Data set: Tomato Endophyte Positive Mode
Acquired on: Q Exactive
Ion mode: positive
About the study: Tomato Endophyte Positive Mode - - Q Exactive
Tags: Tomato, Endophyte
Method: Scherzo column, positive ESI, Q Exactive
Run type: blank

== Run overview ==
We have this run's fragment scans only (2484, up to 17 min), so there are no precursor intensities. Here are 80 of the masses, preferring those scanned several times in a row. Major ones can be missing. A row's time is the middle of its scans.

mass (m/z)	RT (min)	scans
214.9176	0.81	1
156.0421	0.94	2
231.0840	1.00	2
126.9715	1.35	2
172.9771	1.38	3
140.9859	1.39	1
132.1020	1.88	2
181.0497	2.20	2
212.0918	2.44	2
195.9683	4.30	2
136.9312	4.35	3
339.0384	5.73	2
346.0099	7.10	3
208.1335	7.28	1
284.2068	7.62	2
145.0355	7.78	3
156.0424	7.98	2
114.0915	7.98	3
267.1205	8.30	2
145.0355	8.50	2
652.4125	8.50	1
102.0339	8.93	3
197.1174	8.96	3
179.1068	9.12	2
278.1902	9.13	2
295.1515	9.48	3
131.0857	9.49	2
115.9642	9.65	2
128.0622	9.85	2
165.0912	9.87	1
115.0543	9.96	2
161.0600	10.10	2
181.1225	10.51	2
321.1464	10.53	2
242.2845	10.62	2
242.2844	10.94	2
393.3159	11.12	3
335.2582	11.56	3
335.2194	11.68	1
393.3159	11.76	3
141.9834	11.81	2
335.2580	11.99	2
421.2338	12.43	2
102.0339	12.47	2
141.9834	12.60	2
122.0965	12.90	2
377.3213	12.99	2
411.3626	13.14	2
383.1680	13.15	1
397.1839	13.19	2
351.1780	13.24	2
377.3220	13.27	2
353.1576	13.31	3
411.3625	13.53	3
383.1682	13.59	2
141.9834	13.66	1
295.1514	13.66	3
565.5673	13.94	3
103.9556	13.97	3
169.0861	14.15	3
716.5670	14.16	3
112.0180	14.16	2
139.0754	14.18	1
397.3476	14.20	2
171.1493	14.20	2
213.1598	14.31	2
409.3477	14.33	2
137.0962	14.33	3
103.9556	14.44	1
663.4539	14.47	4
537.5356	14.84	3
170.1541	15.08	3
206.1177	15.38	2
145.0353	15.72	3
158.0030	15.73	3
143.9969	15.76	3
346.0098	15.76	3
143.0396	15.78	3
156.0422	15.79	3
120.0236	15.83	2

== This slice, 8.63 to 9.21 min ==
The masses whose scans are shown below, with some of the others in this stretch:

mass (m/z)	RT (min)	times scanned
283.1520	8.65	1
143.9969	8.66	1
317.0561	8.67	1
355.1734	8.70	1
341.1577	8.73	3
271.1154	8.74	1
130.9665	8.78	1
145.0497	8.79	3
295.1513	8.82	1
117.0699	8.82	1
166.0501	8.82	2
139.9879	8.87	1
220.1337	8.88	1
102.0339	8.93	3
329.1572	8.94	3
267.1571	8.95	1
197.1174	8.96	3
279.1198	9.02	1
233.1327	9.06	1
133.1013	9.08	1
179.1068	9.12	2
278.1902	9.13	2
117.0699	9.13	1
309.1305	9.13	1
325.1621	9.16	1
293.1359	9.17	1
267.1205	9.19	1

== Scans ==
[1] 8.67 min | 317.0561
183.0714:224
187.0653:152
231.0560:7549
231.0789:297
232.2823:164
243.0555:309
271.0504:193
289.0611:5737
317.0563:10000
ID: Formula candidates: C10H13N4O6S+ 0.09. Losses from the precursor: CO to 289.0611, C3H2O3 to 231.0560.

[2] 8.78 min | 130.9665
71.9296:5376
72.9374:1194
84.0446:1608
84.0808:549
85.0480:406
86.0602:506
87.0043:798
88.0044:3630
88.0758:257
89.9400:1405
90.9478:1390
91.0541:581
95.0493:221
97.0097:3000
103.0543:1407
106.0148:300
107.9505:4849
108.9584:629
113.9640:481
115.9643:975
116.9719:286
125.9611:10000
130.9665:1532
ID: Likely iron adduct ion: FeC2H5NO2+. Estimated probability 0.97.

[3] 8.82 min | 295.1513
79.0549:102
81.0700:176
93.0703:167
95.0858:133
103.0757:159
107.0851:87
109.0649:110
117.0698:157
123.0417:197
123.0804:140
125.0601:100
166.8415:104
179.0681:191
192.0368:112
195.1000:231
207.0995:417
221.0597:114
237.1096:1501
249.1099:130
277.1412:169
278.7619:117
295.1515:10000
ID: Best ion formula, uncertain: C14H24NaO5+. Estimated probability 0.70.
Fragment ions: 79.0549 C6H7+; 81.0700 C6H9+; 93.0703 C7H9+; 95.0858 C7H11+; 103.0757 C5H11O2+; 107.0851 C8H11+; 109.0649 C7H9O+; 117.0698 C9H9+; 123.0417 C5H8NaO2+; 123.0804 C8H11O+; 125.0601 C7H9O2+; 179.0681 C8H12NaO3+; 195.1000 C9H16NaO3+; 207.0995 C10H16NaO3+ (loss of C4H8O2); 237.1096 C11H18NaO4+ (loss of C3H6O); 249.1099 C12H18NaO4+ (loss of C2H6O); 277.1412 C14H22NaO4+ (loss of H2O); 295.1515 precursor

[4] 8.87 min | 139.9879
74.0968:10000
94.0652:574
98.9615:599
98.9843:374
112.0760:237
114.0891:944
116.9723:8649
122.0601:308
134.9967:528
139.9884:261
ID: Likely inorganic or metal-containing ion. This scan alone may not settle the call. Estimated probability 0.78.

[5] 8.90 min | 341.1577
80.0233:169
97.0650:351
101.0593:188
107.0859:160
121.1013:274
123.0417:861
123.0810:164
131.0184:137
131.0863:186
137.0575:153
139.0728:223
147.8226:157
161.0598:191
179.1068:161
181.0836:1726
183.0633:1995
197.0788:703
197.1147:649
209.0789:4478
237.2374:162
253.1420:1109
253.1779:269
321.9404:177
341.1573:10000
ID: Best ion formula, uncertain: C15H26NaO7+. Estimated probability 0.60.
Fragment ions: 97.0650 C6H9O+; 101.0593 C5H9O2+; 121.1013 C9H13+; 123.0417 C5H8NaO2+; 131.0863 C10H11+; 139.0728 C6H12NaO2+; 161.0598 C10H9O2+; 181.0836 C8H14NaO3+; 183.0633 C7H12NaO4+; 197.0788 C8H14NaO4+; 197.1147 C9H18NaO3+; 209.0789 C9H14NaO4+; 253.1420 C12H22NaO4+ (loss of C3H4O3); 253.1779 C13H26NaO3+ (loss of C2O4); 341.1573 precursor

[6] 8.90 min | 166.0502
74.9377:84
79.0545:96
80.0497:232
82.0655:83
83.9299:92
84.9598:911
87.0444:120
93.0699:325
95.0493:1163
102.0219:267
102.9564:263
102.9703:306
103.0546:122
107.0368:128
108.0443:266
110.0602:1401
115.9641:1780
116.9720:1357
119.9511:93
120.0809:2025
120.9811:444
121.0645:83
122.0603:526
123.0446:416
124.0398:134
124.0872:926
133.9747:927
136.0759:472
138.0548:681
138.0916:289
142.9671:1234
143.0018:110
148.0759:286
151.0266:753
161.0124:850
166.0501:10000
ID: C8H8NO3+; most likely C8H7NO3 as [M+H]+. No structure assigned.

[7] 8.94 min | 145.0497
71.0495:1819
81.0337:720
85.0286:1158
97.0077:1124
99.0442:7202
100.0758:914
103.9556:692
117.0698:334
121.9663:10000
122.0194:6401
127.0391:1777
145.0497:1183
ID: The ion is C6H9O4+. This scan alone may not settle the call. Much of the strong signal is not assigned to this ion.

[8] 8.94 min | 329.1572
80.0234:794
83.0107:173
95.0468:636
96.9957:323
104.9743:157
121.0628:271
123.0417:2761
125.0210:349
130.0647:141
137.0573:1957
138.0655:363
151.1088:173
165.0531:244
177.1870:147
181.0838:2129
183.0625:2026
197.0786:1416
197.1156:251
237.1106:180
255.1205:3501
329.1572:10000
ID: C14H26NaO7+; most likely C14H26O7 as [M+Na]+. No structure assigned. Estimated probability 0.82.
Fragment ions: 83.0107 C2H4NaO2+; 95.0468 C4H8NaO+; 121.0628 C6H10NaO+; 123.0417 C5H8NaO2+; 125.0210 C4H6NaO3+; 137.0573 C6H10NaO2+; 151.1088 C8H16NaO+; 165.0531 C7H10NaO3+; 181.0838 C8H14NaO3+; 183.0625 C7H12NaO4+; 197.0786 C8H14NaO4+; 197.1156 C9H18NaO3+; 237.1106 C11H18NaO4+ (loss of C3H8O3); 255.1205 C11H20NaO5+ (loss of C3H6O2); 329.1572 precursor

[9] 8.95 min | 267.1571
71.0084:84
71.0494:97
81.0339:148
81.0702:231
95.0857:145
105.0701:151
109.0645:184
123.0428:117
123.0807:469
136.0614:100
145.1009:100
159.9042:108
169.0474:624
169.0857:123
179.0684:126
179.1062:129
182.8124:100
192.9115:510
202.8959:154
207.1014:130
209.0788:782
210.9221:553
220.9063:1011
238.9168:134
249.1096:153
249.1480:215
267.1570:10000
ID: C13H24NaO4+; most likely C13H24O4 as [M+Na]+. No structure assigned. Estimated probability 0.91.
Possible structures for C13H24O4 [M+Na]+ (probability): Brassylic acid, O=C(O)CCCCCCCCCCCC(=O)O (0.08); 6-heptoxy-6-oxohexanoic acid, CCCCCCCOC(=O)CCCCC(=O)O (0.04); none of these (0.88)
Fragment ions: 71.0494 C4H7O+; 81.0339 C5H5O+; 81.0702 C6H9+; 95.0857 C7H11+; 105.0701 C8H9+; 109.0645 C7H9O+; 123.0428 C5H8NaO2+; 123.0807 C8H11O+; 145.1009 C11H13+; 169.0474 C6H10NaO4+ (loss of C7H14); 169.0857 C9H13O3+; 179.0684 C8H12NaO3+ (loss of C5H12O); 179.1062 C11H15O2+; 209.0788 C9H14NaO4+ (loss of C4H10); 267.1570 precursor

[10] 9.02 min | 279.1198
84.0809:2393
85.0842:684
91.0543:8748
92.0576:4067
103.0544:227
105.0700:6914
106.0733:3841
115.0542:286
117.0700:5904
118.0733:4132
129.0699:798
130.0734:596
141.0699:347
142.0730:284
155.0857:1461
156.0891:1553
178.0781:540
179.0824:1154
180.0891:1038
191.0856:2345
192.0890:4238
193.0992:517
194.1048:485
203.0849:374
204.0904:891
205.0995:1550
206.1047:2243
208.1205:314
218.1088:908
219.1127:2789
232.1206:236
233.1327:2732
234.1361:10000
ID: Low-mass fragments fit 155.0857 C12H11+, 129.0699 C10H9+, 117.0700 C9H9+, 105.0700 C8H9+, 91.0543 C7H7+, 84.0809 C5H10N+. Possible markers: 91.0543 (benzyl or tropylium), 84.0809 (lysine or pipecolate immonium).

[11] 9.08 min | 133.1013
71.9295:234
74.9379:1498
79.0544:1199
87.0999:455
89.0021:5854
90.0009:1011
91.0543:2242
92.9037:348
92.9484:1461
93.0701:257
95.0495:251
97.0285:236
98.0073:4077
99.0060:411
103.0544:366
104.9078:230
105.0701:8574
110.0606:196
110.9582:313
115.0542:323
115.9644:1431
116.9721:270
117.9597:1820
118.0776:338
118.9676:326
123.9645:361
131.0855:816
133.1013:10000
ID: The ion is C10H13+.

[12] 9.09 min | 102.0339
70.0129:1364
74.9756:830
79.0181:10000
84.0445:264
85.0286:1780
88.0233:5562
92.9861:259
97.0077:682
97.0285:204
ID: No confident match or formula.

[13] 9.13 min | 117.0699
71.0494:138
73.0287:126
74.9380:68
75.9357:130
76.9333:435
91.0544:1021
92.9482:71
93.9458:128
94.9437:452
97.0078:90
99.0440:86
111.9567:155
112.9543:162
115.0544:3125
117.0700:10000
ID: The ion is C9H9+.

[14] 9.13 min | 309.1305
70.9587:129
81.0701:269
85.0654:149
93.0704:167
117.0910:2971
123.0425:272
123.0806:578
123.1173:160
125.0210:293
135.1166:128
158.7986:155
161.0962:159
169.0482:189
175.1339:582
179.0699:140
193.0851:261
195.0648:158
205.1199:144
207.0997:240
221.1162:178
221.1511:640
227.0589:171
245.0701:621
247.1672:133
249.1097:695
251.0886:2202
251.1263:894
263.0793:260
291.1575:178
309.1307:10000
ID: Best ion formula, uncertain: C14H22NaO6+. This scan alone may not settle the call. Estimated probability 0.73.
Fragment ions: 81.0701 C6H9+; 85.0654 C5H9O+; 93.0704 C7H9+; 117.0910 C6H13O2+; 123.0425 C5H8NaO2+; 123.0806 C8H11O+; 123.1173 C9H15+; 125.0210 C4H6NaO3+; 135.1166 C10H15+; 161.0962 C11H13O+; 169.0482 C6H10NaO4+; 175.1339 C9H19O3+; 179.0699 C10H11O3+; 195.0648 C10H11O4+; 205.1199 C11H18NaO2+; 207.0997 C10H16NaO3+; 221.1162 C11H18NaO3+ (loss of C3H4O3); 221.1511 C12H22NaO2+ (loss of C2O4); 249.1097 C12H18NaO4+ (loss of C2H4O2); 251.0886 C11H16NaO5+ (loss of C3H6O); 251.1263 C12H20NaO4+ (loss of C2H2O2); 309.1307 precursor

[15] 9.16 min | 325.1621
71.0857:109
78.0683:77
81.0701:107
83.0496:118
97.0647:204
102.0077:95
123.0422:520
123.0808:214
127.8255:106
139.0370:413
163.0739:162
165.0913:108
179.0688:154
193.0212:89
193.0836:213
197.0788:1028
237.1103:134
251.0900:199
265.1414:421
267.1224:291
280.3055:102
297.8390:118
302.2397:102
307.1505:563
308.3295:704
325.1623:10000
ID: C15H26NaO6+; most likely C15H26O6 as [M+Na]+. No structure assigned. Estimated probability 0.73.
Fragment ions: 71.0857 C5H11+; 81.0701 C6H9+; 83.0496 C5H7O+; 97.0647 C6H9O+; 123.0422 C5H8NaO2+; 123.0808 C8H11O+; 139.0370 C5H8NaO3+; 163.0739 C8H12NaO2+; 165.0913 C10H13O2+; 179.0688 C8H12NaO3+; 193.0836 C9H14NaO3+; 197.0788 C8H14NaO4+; 237.1103 C11H18NaO4+ (loss of C4H8O2); 251.0900 C11H16NaO5+ (loss of C4H10O); 265.1414 C13H22NaO4+ (loss of C2H4O2); 307.1505 C15H24NaO5+ (loss of H2O); 325.1623 precursor

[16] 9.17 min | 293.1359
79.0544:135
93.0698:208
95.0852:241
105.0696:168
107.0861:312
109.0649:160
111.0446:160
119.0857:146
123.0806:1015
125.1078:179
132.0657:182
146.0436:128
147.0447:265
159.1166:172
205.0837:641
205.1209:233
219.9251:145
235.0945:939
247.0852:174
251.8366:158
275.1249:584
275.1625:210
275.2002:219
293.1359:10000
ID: Best ion formula, uncertain: C14H22NaO5+. Estimated probability 0.61.
Fragment ions: 79.0544 C6H7+; 93.0698 C7H9+; 95.0852 C7H11+; 105.0696 C8H9+; 107.0861 C8H11+; 109.0649 C7H9O+; 111.0446 C6H7O2+; 119.0857 C9H11+; 123.0806 C8H11O+; 147.0447 C9H7O2+; 159.1166 C12H15+; 205.0837 C10H14NaO3+ (loss of C4H8O2); 205.1209 C11H18NaO2+ (loss of C3H4O3); 235.0945 C11H16NaO4+ (loss of C3H6O); 275.1249 C14H20NaO4+ (loss of H2O); 293.1359 precursor

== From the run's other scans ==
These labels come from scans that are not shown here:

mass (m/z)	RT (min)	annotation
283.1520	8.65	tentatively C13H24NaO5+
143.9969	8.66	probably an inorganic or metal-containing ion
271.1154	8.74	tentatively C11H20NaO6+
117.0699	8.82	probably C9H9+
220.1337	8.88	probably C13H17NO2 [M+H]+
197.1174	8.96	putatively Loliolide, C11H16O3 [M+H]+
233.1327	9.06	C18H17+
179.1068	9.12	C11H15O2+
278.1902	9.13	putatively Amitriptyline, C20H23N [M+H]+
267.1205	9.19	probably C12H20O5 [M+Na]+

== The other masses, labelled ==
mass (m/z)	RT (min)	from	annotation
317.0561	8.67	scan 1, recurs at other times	unlabelled (perhaps background, or a peak's tail)
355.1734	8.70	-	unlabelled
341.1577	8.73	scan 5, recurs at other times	tentatively C15H26NaO7+ (perhaps background, or a peak's tail)
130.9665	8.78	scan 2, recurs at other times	probably an iron adduct ion (perhaps background, or a peak's tail)
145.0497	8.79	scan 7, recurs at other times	probably C6H9O4+ (the spectrum may be mixed) (perhaps background, or a peak's tail)
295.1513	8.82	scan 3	tentatively C14H24NaO5+
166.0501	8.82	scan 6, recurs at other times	probably C8H7NO3 [M+H]+ (perhaps background, or a peak's tail)
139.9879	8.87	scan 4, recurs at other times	probably an inorganic or metal-containing ion (perhaps background, or a peak's tail)
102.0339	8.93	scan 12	unlabelled
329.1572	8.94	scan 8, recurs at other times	probably C14H26O7 [M+Na]+ (perhaps background, or a peak's tail)
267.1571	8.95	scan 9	probably C13H24O4 [M+Na]+
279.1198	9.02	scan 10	unlabelled
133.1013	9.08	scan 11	probably C10H13+
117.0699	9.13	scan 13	probably C9H9+
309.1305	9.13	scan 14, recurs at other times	tentatively C14H22NaO6+ (perhaps background, or a peak's tail)
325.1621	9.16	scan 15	probably C15H26O6 [M+Na]+
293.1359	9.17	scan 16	tentatively C14H22NaO5+